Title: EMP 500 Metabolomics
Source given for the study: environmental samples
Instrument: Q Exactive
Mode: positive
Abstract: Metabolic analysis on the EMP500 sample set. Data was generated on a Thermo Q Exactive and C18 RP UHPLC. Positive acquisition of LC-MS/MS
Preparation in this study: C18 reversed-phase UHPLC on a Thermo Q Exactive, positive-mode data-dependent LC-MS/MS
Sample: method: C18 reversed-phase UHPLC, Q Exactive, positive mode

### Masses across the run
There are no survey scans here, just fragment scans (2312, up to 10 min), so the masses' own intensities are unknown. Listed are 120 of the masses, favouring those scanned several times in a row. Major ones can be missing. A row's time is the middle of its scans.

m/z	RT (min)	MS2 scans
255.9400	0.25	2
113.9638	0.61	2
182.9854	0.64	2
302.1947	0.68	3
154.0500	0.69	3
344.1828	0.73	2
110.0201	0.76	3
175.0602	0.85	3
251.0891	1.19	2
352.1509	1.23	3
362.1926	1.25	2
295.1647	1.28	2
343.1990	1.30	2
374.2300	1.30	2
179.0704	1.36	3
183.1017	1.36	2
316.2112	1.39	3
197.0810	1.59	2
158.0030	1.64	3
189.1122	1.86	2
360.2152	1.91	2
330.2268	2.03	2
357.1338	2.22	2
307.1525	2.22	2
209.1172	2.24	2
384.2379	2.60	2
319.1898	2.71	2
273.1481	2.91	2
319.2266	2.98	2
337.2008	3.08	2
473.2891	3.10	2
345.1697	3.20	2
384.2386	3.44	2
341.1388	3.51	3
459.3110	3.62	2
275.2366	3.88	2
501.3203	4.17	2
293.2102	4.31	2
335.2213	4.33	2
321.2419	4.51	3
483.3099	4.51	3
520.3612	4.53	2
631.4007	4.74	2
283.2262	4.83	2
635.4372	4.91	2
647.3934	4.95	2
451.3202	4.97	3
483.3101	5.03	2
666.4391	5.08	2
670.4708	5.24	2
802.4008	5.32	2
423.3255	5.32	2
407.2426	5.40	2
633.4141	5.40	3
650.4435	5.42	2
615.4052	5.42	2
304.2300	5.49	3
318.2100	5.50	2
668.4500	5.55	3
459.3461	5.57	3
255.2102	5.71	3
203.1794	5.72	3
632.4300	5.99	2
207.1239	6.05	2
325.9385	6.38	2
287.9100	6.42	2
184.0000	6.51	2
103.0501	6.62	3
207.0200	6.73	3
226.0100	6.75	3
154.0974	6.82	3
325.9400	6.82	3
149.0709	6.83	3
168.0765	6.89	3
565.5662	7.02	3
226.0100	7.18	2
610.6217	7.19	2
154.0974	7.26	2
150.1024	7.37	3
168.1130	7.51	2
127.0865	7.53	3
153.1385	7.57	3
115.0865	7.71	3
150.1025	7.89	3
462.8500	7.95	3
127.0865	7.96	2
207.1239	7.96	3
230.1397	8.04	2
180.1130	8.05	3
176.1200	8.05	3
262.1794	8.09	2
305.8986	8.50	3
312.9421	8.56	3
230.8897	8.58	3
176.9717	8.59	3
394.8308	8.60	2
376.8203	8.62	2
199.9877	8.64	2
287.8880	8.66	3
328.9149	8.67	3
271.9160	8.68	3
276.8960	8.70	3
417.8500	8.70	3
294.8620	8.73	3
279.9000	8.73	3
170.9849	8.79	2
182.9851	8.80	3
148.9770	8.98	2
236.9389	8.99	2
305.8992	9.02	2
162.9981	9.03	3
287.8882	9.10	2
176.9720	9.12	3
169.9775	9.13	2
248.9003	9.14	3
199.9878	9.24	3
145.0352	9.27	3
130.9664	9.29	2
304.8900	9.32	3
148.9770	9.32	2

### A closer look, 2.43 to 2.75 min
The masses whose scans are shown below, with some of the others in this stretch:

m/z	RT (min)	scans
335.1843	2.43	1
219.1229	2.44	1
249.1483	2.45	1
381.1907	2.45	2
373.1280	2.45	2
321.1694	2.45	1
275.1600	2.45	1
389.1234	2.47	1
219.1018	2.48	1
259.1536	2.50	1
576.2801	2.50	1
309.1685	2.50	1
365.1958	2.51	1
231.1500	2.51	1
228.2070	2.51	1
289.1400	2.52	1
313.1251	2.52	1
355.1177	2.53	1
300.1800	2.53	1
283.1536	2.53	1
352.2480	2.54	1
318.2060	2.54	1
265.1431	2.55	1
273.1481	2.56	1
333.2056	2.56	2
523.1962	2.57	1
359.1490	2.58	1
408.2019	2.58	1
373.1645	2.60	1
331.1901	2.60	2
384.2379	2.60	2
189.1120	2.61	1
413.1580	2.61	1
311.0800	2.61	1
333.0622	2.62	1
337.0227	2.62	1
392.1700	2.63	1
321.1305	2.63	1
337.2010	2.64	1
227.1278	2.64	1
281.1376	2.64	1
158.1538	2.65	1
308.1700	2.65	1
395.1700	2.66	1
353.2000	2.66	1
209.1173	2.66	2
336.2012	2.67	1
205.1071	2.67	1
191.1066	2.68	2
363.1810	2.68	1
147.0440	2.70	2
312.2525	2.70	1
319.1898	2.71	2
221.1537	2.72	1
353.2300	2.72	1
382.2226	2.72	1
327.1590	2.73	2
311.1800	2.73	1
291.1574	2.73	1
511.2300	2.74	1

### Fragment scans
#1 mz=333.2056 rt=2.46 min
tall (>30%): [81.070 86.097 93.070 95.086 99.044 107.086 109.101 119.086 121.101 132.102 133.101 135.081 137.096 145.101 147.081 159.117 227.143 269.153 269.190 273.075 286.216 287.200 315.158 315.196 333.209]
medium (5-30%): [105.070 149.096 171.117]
Precursor loses H2O to 315.196, CH2O2 to 287.200, CH2O2 + H2O to 269.190. Low-mass fragments fit 171.117 C13H15+, 149.096 C10H13O+, 137.096 C9H13O+, 135.081 C9H11O+, 132.102 C6H14NO2+, 119.086 C9H11+, 109.101 C8H13+, 107.086 C8H11+, 105.070 C8H9+, 95.086 C7H11+, 93.070 C7H9+, 86.097 C5H12N+, 81.070 C6H9+. Possible markers: 86.097 (leucine or isoleucine immonium).

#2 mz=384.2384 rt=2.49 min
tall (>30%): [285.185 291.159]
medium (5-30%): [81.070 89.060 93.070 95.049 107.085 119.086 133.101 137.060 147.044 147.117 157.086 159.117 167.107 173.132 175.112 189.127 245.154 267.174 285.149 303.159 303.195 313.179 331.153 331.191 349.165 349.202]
[M+NH4]+ of C20H30O6; best candidate, uncertain: CC1CCC2(C)C(CC(O)C(O)C23CO3)C1(C)CCC1=CC(O)OC1=O. (p = 0.69).
Candidates for C20H30O6 [M+NH4]+, with the chance of each: CC1CCC2(C)C(CC(O)C(O)C23CO3)C1(C)CCC1=CC(O)OC1=O, p=69%; none of these, p=31%
Annotated peaks: 349.202 C20H29O5+ (loss of H2O + NH3); 331.191 C20H27O4+ (loss of 2 H2O + NH3); 313.179 C20H25O3+; 303.195 C19H27O3+; 303.159 C18H23O4+; 291.159 C17H23O4+; 285.185 C19H25O2+; 285.149 C18H21O3+; 267.174 C19H23O+; 189.127 C13H17O+; 175.112 C12H15O+; 173.132 C13H17+; 167.107 C10H15O2+; 157.086 C8H13O3+; 147.044 C9H7O2+; 137.060 C8H9O2+; 119.086 C9H11+; 107.085 C8H11+; 95.049 C6H7O+; 93.070 C7H9+; 89.060 C4H9O2+; 81.070 C6H9+

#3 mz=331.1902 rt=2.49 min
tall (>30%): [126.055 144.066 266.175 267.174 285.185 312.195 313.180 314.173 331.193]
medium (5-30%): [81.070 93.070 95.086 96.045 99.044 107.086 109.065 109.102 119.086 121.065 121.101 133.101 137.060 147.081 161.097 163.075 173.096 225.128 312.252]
Composition C20H27O4+; not identified further. (p = 0.98).
Annotated peaks: 331.193 precursor; 313.180 C20H25O3+ (loss of H2O); 285.185 C19H25O2+ (loss of CH2O2); 267.174 C19H23O+ (loss of CH2O2 + H2O); 225.128 C16H17O+; 173.096 C12H13O+; 163.075 C10H11O2+; 161.097 C11H13O+; 147.081 C10H11O+; 137.060 C8H9O2+; 121.065 C8H9O+; 119.086 C9H11+; 109.102 C8H13+; 109.065 C7H9O+; 107.086 C8H11+; 99.044 C5H7O2+; 95.086 C7H11+; 93.070 C7H9+; 81.070 C6H9+

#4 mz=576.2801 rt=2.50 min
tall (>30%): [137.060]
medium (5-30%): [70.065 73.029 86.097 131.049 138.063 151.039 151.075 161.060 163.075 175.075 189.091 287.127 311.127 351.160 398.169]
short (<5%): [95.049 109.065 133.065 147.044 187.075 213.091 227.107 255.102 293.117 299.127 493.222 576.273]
[M+NH4]+ of C30H38O10; a weak lead is COc1cc(CC(CO)C(CO)Cc2ccc(OC(CO)C(O)c3ccc(O)c(OC)c3)c(OC)c2)ccc1O or something close to it. (p = 0.52).
Candidates for C30H38O10 [M+NH4]+, with the chance of each: COc1cc(CC(CO)C(CO)Cc2ccc(OC(CO)C(O)c3ccc(O)c(OC)c3)c(OC)c2)ccc1O, p=33%; none of these, p=67%
Annotated peaks: 351.160 C22H23O4+; 311.127 C19H19O4+; 299.127 C18H19O4+; 287.127 C17H19O4+; 255.102 C16H15O3+; 227.107 C15H15O2+; 213.091 C14H13O2+; 189.091 C12H13O2+; 187.075 C12H11O2+; 175.075 C11H11O2+; 163.075 C10H11O2+; 161.060 C10H9O2+; 151.075 C9H11O2+; 151.039 C8H7O3+; 147.044 C9H7O2+; 137.060 C8H9O2+; 133.065 C9H9O+; 131.049 C9H7O+; 109.065 C7H9O+; 95.049 C6H7O+; 73.029 C3H5O2+

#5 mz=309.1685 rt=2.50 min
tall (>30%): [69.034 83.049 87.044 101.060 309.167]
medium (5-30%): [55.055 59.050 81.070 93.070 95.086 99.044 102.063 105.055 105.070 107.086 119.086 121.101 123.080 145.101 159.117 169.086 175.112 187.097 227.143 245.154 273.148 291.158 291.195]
Ranked ion formulas (unconfirmed): C17H25O5+ 0.88. Under C17H25O5+: assigned product ions: 291.158 C17H23O4+, 273.148 C17H21O3+, 245.154 C16H21O2+, 227.143 C16H19O+, 187.097 C9H15O4+, 175.112 C12H15O+, 169.086 C9H13O3+, 123.080 C8H11O+, 119.086 C9H11+, 107.086 C8H11+, 105.070 C8H9+, 105.055 C4H9O3+, 101.060 C5H9O2+, 99.044 C5H7O2+, 95.086 C7H11+, 93.070 C7H9+, 87.044 C4H7O2+, 83.049 C5H7O+, 81.070 C6H9+, 69.034 C4H5O+, 59.050 C3H7O+, 55.055 C4H7+. Precursor loses H2O to 291.158, 2 H2O to 273.148, CH2O2 + H2O to 245.154.

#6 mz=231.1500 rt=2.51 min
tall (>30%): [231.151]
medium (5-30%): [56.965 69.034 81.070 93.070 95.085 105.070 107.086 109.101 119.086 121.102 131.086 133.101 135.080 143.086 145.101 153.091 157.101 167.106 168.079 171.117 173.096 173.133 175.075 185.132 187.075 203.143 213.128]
Low-mass fragments fit 173.133 C13H17+, 171.117 C13H15+, 157.101 C12H13+, 143.086 C11H11+, 119.086 C9H11+, 109.101 C8H13+, 107.086 C8H11+, 105.070 C8H9+, 95.085 C7H11+, 93.070 C7H9+, 81.070 C6H9+, 69.034 C4H5O+.

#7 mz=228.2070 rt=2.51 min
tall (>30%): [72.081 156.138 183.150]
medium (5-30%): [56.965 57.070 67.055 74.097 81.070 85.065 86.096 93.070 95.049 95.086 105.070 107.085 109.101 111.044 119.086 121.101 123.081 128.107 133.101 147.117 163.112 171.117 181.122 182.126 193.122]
Composition C12H26N3O+; not identified further. This scan alone may not settle the call. (p = 0.94).
Annotated peaks: 183.150 C10H19N2O+ (loss of C2H7N); 156.138 C9H18NO+ (loss of C3H8N2); 128.107 C7H14NO+; 123.081 C8H11O+; 119.086 C9H11+; 109.101 C8H13+; 107.085 C8H11+; 105.070 C8H9+; 95.086 C7H11+; 95.049 C6H7O+; 93.070 C7H9+; 86.096 C5H12N+; 85.065 C5H9O+; 81.070 C6H9+; 74.097 C4H12N+; 72.081 C4H10N+; 67.055 C5H7+; 57.070 C4H9+

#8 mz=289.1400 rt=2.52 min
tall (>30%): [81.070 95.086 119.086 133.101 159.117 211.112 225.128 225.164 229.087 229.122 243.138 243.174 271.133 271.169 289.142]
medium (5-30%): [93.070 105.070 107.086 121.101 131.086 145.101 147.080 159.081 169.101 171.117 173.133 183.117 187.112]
Ion formula probably C15H22NaO4+. This ion alone may not settle the call. (p = 0.79).
Annotated peaks: 289.142 precursor; 229.122 C15H17O2+; 211.112 C15H15O+; 187.112 C13H15O+; 183.117 C14H15+; 173.133 C13H17+; 171.117 C13H15+; 169.101 C13H13+; 159.081 C11H11O+; 147.080 C10H11O+; 119.086 C9H11+; 107.086 C8H11+; 105.070 C8H9+; 95.086 C7H11+; 93.070 C7H9+; 81.070 C6H9+

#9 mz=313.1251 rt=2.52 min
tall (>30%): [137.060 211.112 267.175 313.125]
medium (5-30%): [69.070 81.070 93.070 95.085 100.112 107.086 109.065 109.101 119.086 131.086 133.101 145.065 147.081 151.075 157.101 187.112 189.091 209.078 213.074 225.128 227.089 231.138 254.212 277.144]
Ion formula probably C13H22NaO7+. This scan alone may not settle the call. (p = 0.74).
Annotated peaks: 313.125 precursor; 227.089 C9H16NaO5+ (loss of C4H6O2); 213.074 C8H14NaO5+; 209.078 C9H14NaO4+; 189.091 C12H13O2+; 157.101 C12H13+; 151.075 C9H11O2+; 147.081 C10H11O+; 145.065 C10H9O+; 137.060 C8H9O2+; 119.086 C9H11+; 109.101 C8H13+; 109.065 C7H9O+; 107.086 C8H11+; 95.085 C7H11+; 93.070 C7H9+; 81.070 C6H9+; 69.070 C5H9+

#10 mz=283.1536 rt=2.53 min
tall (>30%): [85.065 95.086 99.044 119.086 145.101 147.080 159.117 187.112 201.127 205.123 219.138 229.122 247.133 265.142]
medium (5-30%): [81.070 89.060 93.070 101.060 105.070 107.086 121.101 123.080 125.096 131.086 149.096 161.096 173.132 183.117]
Composition C15H23O5+; not identified further. (p = 1.00).
Annotated peaks: 247.133 C15H19O3+ (loss of 2 H2O); 229.122 C15H17O2+ (loss of 3 H2O); 219.138 C14H19O2+ (loss of CH2O2 + H2O); 205.123 C13H17O2+ (loss of C2H6O3); 201.127 C14H17O+; 187.112 C13H15O+; 183.117 C14H15+; 173.132 C13H17+; 161.096 C11H13O+; 149.096 C10H13O+; 147.080 C10H11O+; 125.096 C8H13O+; 123.080 C8H11O+; 119.086 C9H11+; 107.086 C8H11+; 105.070 C8H9+; 101.060 C5H9O2+; 99.044 C5H7O2+; 95.086 C7H11+; 93.070 C7H9+; 89.060 C4H9O2+; 85.065 C5H9O+; 81.070 C6H9+

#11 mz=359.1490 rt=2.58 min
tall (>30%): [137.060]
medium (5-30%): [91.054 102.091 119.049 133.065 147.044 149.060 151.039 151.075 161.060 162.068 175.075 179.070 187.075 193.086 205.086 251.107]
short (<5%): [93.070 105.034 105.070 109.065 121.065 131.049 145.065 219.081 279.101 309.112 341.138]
[M+H-H2O]+ of C20H24O7; a weak lead is COc1cc(C(O)C(CO)Oc2ccc(C=CCO)cc2OC)ccc1O or something close to it. (p = 0.52).
Candidates for C20H24O7 [M+H-H2O]+, with the chance of each: COc1cc(C(O)C(CO)Oc2ccc(C=CCO)cc2OC)ccc1O, p=35%; none of these, p=65%
Annotated peaks: 341.138 C20H21O5+ (loss of H2O); 279.101 C18H15O3+; 251.107 C17H15O2+; 205.086 C12H13O3+; 193.086 C11H13O3+; 187.075 C12H11O2+; 179.070 C10H11O3+; 175.075 C11H11O2+; 162.068 C10H10O2+•; 161.060 C10H9O2+; 151.075 C9H11O2+; 151.039 C8H7O3+; 149.060 C9H9O2+; 147.044 C9H7O2+; 137.060 C8H9O2+; 133.065 C9H9O+; 121.065 C8H9O+; 119.049 C8H7O+; 105.070 C8H9+; 91.054 C7H7+

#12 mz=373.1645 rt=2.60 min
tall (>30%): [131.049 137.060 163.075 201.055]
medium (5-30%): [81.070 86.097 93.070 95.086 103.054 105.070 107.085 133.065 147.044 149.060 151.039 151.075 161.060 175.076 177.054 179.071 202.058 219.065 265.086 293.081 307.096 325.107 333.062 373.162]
Ion C21H25O6+, likely [M+H]+ of C21H24O6; structure open. (p = 0.80).
Annotated peaks: 373.162 precursor; 325.107 C19H17O5+; 307.096 C19H15O4+; 293.081 C18H13O4+; 219.065 C12H11O4+; 201.055 C12H9O3+; 179.071 C10H11O3+; 177.054 C10H9O3+; 175.076 C11H11O2+; 163.075 C10H11O2+; 161.060 C10H9O2+; 151.075 C9H11O2+; 151.039 C8H7O3+; 149.060 C9H9O2+; 147.044 C9H7O2+; 137.060 C8H9O2+; 133.065 C9H9O+; 131.049 C9H7O+; 107.085 C8H11+; 105.070 C8H9+; 103.054 C8H7+; 95.086 C7H11+; 93.070 C7H9+; 81.070 C6H9+

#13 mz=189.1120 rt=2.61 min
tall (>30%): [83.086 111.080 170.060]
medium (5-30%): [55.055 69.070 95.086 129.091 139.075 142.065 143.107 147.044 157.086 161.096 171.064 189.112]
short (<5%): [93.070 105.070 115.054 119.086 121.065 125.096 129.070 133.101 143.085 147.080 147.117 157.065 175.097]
Composition C9H17O4+; not identified further. (p = 1.00).
Annotated peaks: 189.112 precursor; 157.086 C8H13O3+ (loss of CH4O); 143.107 C8H15O2+ (loss of CH2O2); 139.075 C8H11O2+; 129.091 C7H13O2+ (loss of C2H4O2); 111.080 C7H11O+ (loss of C2H6O3); 95.086 C7H11+ (loss of C2H6O4); 93.070 C7H9+; 83.086 C6H11+; 69.070 C5H9+; 55.055 C4H7+

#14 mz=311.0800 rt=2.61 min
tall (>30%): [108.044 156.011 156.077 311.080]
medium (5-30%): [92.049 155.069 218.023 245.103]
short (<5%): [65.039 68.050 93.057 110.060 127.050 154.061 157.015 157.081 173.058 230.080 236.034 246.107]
Sulfadimethoxine, C12H14N4O4S, [M+H]+, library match (level 2). SMILES COc1cc(NS(=O)(=O)c2ccc(N)cc2)nc(OC)n1 The isomer Sulfadoxine (COc1ncnc(NS(=O)(=O)c2ccc(N)cc2)c1OC) fits about as well.
Annotated peaks: 311.080 precursor; 245.103 C12H13N4O2+ (loss of H2O2S); 218.023 C6H8N3O4S+ (loss of C6H7N); 156.077 C6H10N3O2+; 156.011 C6H6NO2S+; 154.061 C6H8N3O2+; 127.050 C5H7N2O2+; 110.060 C6H8NO+; 108.044 C6H6NO+; 92.049 C6H6N+; 65.039 C5H5+

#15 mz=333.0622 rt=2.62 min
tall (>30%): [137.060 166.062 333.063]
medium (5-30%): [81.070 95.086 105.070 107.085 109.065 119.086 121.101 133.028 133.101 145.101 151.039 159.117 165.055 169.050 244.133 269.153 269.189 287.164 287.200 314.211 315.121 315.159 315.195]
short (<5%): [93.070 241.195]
Comes out with scan 14, and the two masses fit one molecule, C12H14N4O4S, as [M+H]+ there and [M+Na]+ here. Likely Sulfadimethoxine, COc1cc(NS(=O)(=O)c2ccc(N)cc2)nc(OC)n1 (C12H14N4O4S, [M+Na]+). This ion alone may not settle the call. (p = 0.74).
Annotated peaks: 333.063 precursor; 169.050 C8H9O4+; 166.062 C10H9NNa+; 165.055 C9H9O3+; 151.039 C8H7O3+; 137.060 C8H9O2+; 133.028 C8H5O2+; 119.086 C9H11+; 109.065 C7H9O+; 107.085 C8H11+; 105.070 C8H9+; 95.086 C7H11+; 93.070 C7H9+; 81.070 C6H9+

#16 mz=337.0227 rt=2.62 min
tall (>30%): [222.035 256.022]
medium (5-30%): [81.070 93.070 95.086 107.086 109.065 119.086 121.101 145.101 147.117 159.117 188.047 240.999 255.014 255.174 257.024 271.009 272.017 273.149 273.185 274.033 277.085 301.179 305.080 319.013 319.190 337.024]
Likely calcium adduct ion: CaC13H13O8+. (p = 0.55)

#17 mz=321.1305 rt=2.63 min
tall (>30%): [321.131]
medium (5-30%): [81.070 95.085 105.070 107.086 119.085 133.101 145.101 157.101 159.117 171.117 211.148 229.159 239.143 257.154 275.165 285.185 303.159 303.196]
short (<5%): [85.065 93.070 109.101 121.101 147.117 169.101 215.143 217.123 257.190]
Ion C15H22NaO6+, likely [M+Na]+ of C15H22O6; structure open. (p = 0.97).
Annotated peaks: 321.131 precursor; 217.123 C14H17O2+; 171.117 C13H15+; 169.101 C13H13+; 157.101 C12H13+; 119.085 C9H11+; 109.101 C8H13+; 107.086 C8H11+; 105.070 C8H9+; 95.085 C7H11+; 93.070 C7H9+; 85.065 C5H9O+; 81.070 C6H9+

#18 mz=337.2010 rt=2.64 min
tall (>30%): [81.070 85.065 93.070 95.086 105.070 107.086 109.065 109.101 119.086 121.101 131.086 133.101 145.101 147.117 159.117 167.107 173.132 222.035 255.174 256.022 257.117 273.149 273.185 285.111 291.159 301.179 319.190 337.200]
Ion formula probably C19H29O5+. (p = 0.70).
Annotated peaks: 337.200 precursor; 319.190 C19H27O4+ (loss of H2O); 301.179 C19H25O3+ (loss of 2 H2O); 291.159 C17H23O4+ (loss of C2H6O); 273.185 C18H25O2+ (loss of CH2O2 + H2O); 273.149 C17H21O3+; 257.117 C16H17O3+; 255.174 C18H23O+; 173.132 C13H17+; 167.107 C10H15O2+; 119.086 C9H11+; 109.101 C8H13+; 109.065 C7H9O+; 107.086 C8H11+; 105.070 C8H9+; 95.086 C7H11+; 93.070 C7H9+; 85.065 C5H9O+; 81.070 C6H9+

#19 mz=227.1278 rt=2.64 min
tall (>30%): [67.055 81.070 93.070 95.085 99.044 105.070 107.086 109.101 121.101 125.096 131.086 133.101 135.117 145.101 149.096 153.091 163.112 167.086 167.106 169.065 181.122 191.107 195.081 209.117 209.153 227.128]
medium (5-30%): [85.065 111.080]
Ion C12H19O4+, likely [M+H]+ of C12H18O4; structure open. (p = 0.84).
Annotated peaks: 227.128 precursor; 209.117 C12H17O3+ (loss of H2O); 191.107 C12H15O2+ (loss of 2 H2O); 181.122 C11H17O2+ (loss of CH2O2); 167.106 C10H15O2+ (loss of C2H4O2); 163.112 C11H15O+ (loss of CH2O2 + H2O); 153.091 C9H13O2+ (loss of C3H6O2); 149.096 C10H13O+ (loss of C2H6O3); 135.117 C10H15+ (loss of C2H4O4); 125.096 C8H13O+; 111.080 C7H11O+; 109.101 C8H13+; 107.086 C8H11+; 105.070 C8H9+; 99.044 C5H7O2+; 95.085 C7H11+; 93.070 C7H9+; 85.065 C5H9O+; 81.070 C6H9+; 67.055 C5H7+

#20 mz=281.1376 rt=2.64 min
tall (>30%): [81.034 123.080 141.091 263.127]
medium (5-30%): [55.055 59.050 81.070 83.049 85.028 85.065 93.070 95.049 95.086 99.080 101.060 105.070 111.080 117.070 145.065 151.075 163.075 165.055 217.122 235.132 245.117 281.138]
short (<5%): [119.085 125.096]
Ion C15H21O5+, likely [M+H]+ of C15H20O5; structure open. (p = 0.90).
Annotated peaks: 281.138 precursor; 263.127 C15H19O4+ (loss of H2O); 245.117 C15H17O3+ (loss of 2 H2O); 235.132 C14H19O3+ (loss of CH2O2); 217.122 C14H17O2+ (loss of CH2O2 + H2O); 165.055 C9H9O3+; 163.075 C10H11O2+; 151.075 C9H11O2+; 145.065 C10H9O+; 141.091 C8H13O2+; 125.096 C8H13O+; 123.080 C8H11O+; 119.085 C9H11+; 117.070 C9H9+; 111.080 C7H11O+; 105.070 C8H9+; 101.060 C5H9O2+; 99.080 C6H11O+; 95.086 C7H11+; 95.049 C6H7O+; 93.070 C7H9+; 85.065 C5H9O+; 85.028 C4H5O2+; 83.049 C5H7O+; 81.070 C6H9+; 81.034 C5H5O+; 59.050 C3H7O+; 55.055 C4H7+

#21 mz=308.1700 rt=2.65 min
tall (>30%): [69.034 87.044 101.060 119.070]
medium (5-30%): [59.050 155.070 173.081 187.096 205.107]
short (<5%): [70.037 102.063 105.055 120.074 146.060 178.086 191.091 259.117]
Ion C13H26NO7+, likely [M+NH4]+ of C13H22O7; structure open. (p = 1.00).
Candidates for C13H22O7 [M+NH4]+, with the chance of each: COC(=O)CC(C)OC(=O)CC(C)OC(=O)CC(C)O, p=46%; none of these, p=54%
Annotated peaks: 205.107 C9H17O5+; 187.096 C9H15O4+; 173.081 C8H13O4+; 155.070 C8H11O3+; 119.070 C5H11O3+; 101.060 C5H9O2+; 87.044 C4H7O2+; 69.034 C4H5O+; 59.050 C3H7O+

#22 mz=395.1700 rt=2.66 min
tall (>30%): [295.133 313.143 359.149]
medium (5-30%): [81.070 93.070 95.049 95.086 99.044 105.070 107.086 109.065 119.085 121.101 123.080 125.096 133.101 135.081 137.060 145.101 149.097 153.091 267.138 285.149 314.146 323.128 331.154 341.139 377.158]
Ion C20H27O8+, likely [M+H]+ of C20H26O8; structure open. (p = 0.99).
Annotated peaks: 377.158 C20H25O7+ (loss of H2O); 359.149 C20H23O6+ (loss of 2 H2O); 341.139 C20H21O5+ (loss of 3 H2O); 331.154 C19H23O5+ (loss of CH2O2 + H2O); 323.128 C20H19O4+; 313.143 C19H21O4+; 295.133 C19H19O3+; 285.149 C18H21O3+; 267.138 C18H19O2+; 153.091 C9H13O2+; 149.097 C10H13O+; 137.060 C8H9O2+; 135.081 C9H11O+; 125.096 C8H13O+; 123.080 C8H11O+; 119.085 C9H11+; 109.065 C7H9O+; 107.086 C8H11+; 105.070 C8H9+; 99.044 C5H7O2+; 95.086 C7H11+; 95.049 C6H7O+; 93.070 C7H9+; 81.070 C6H9+

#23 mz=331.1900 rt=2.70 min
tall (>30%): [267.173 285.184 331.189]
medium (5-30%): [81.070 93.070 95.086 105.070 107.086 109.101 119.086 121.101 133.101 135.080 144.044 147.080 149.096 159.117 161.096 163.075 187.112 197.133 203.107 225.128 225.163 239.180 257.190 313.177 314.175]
Composition C20H27O4+; not identified further. (p = 1.00).
Annotated peaks: 331.189 precursor; 285.184 C19H25O2+ (loss of CH2O2); 257.190 C18H25O+ (loss of C2H2O3); 239.180 C18H23+ (loss of C2H4O4); 225.163 C17H21+; 225.128 C16H17O+; 203.107 C13H15O2+; 197.133 C15H17+; 187.112 C13H15O+; 163.075 C10H11O2+; 161.096 C11H13O+; 149.096 C10H13O+; 147.080 C10H11O+; 135.080 C9H11O+; 119.086 C9H11+; 109.101 C8H13+; 107.086 C8H11+; 105.070 C8H9+; 95.086 C7H11+; 93.070 C7H9+; 81.070 C6H9+

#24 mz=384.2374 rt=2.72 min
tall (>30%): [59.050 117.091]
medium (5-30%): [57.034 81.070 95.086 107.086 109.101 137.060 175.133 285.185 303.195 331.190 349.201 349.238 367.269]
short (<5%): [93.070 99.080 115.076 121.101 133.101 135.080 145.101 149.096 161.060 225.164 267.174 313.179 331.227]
Ion formula probably C20H34NO6+. (p = 0.83).
Annotated peaks: 349.201 C20H29O5+ (loss of H2O + NH3); 331.190 C20H27O4+ (loss of 2 H2O + NH3); 313.179 C20H25O3+; 303.195 C19H27O3+; 285.185 C19H25O2+; 175.133 C9H19O3+; 161.060 C10H9O2+; 137.060 C8H9O2+; 135.080 C9H11O+; 117.091 C6H13O2+; 115.076 C6H11O2+; 109.101 C8H13+; 107.086 C8H11+; 95.086 C7H11+; 93.070 C7H9+; 81.070 C6H9+; 59.050 C3H7O+; 57.034 C3H5O+

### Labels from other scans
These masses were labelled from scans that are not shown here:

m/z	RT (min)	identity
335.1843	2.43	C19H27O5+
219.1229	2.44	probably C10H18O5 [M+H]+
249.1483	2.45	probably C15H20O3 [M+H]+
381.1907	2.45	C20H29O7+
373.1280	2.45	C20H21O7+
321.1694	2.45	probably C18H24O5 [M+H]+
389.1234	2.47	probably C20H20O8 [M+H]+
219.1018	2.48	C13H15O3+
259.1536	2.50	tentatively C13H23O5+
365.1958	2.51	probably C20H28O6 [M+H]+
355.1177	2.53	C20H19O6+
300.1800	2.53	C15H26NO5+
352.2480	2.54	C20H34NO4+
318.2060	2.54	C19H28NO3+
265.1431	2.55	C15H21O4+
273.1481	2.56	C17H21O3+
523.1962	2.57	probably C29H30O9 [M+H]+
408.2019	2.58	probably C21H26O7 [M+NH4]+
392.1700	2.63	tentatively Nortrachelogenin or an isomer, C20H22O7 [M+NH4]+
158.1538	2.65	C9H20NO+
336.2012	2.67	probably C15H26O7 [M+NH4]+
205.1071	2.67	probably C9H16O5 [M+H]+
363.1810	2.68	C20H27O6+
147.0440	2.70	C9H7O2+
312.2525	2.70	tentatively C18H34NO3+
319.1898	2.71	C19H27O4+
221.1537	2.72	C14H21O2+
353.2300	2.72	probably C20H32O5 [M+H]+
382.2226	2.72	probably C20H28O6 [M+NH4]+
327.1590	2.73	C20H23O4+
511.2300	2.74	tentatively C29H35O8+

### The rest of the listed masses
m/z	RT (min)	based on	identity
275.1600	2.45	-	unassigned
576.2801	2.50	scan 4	tentatively COc1cc(CC(CO)C(CO)Cc2ccc(OC(CO)C(O)c3ccc(O)c(OC)c3)c(OC)c2)ccc1O or an isomer, C30H38O10 [M+NH4]+
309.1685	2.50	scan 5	unassigned
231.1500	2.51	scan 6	unassigned
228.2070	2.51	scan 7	probably C12H26N3O+
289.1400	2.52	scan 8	tentatively C15H22NaO4+
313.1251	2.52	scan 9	tentatively C13H22NaO7+
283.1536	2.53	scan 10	C15H23O5+
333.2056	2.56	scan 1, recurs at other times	unassigned (perhaps background, or a peak's tail)
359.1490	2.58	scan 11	tentatively COc1cc(C(O)C(CO)Oc2ccc(C=CCO)cc2OC)ccc1O or an isomer, C20H24O7 [M+H-H2O]+
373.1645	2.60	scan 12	probably C21H24O6 [M+H]+
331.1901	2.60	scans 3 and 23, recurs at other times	C20H27O4+ (perhaps background, or a peak's tail)
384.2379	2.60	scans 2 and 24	tentatively CC1CCC2(C)C(CC(O)C(O)C23CO3)C1(C)CCC1=CC(O)OC1=O, C20H30O6 [M+NH4]+
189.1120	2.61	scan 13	C9H17O4+
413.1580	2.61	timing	probably [M+Na]+ of the molecule that gives 408.2019 (C21H26O7)
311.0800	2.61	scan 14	putatively Sulfadimethoxine or an isomer, C12H14N4O4S [M+H]+, often an added standard
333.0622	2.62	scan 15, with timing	probably [M+Na]+ of the molecule that gives 311.0800 (putatively Sulfadimethoxine or an isomer), often an added standard
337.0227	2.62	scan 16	probably a calcium adduct ion
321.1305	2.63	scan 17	probably C15H22O6 [M+Na]+
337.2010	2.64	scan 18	tentatively C19H29O5+
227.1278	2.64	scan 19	probably C12H18O4 [M+H]+
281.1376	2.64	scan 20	probably C15H20O5 [M+H]+
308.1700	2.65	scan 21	probably C13H22O7 [M+NH4]+
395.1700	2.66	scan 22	probably C20H26O8 [M+H]+
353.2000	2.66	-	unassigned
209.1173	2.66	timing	probably [M+H-H2O]+ of the molecule that gives 227.1278 (C12H18O4)
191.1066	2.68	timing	probably [M+H-2H2O]+ of the molecule that gives 227.1278 (C12H18O4)
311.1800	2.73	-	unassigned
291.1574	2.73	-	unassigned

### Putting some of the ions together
- At 2.58 min, 2 masses probably come from one molecule, C21H26O7: 408.2019 [M+NH4]+ and 413.1580 [M+Na]+.
- At 2.61 min, 2 masses probably come from one molecule, putatively Sulfadimethoxine or an isomer (C12H14N4O4S), often an added standard: 311.0800 [M+H]+ and 333.0622 [M+Na]+.
- At 2.64 min, 3 masses probably come from one molecule, C12H18O4: 227.1278 [M+H]+, 209.1173 [M+H-H2O]+ and 191.1066 [M+H-2H2O]+.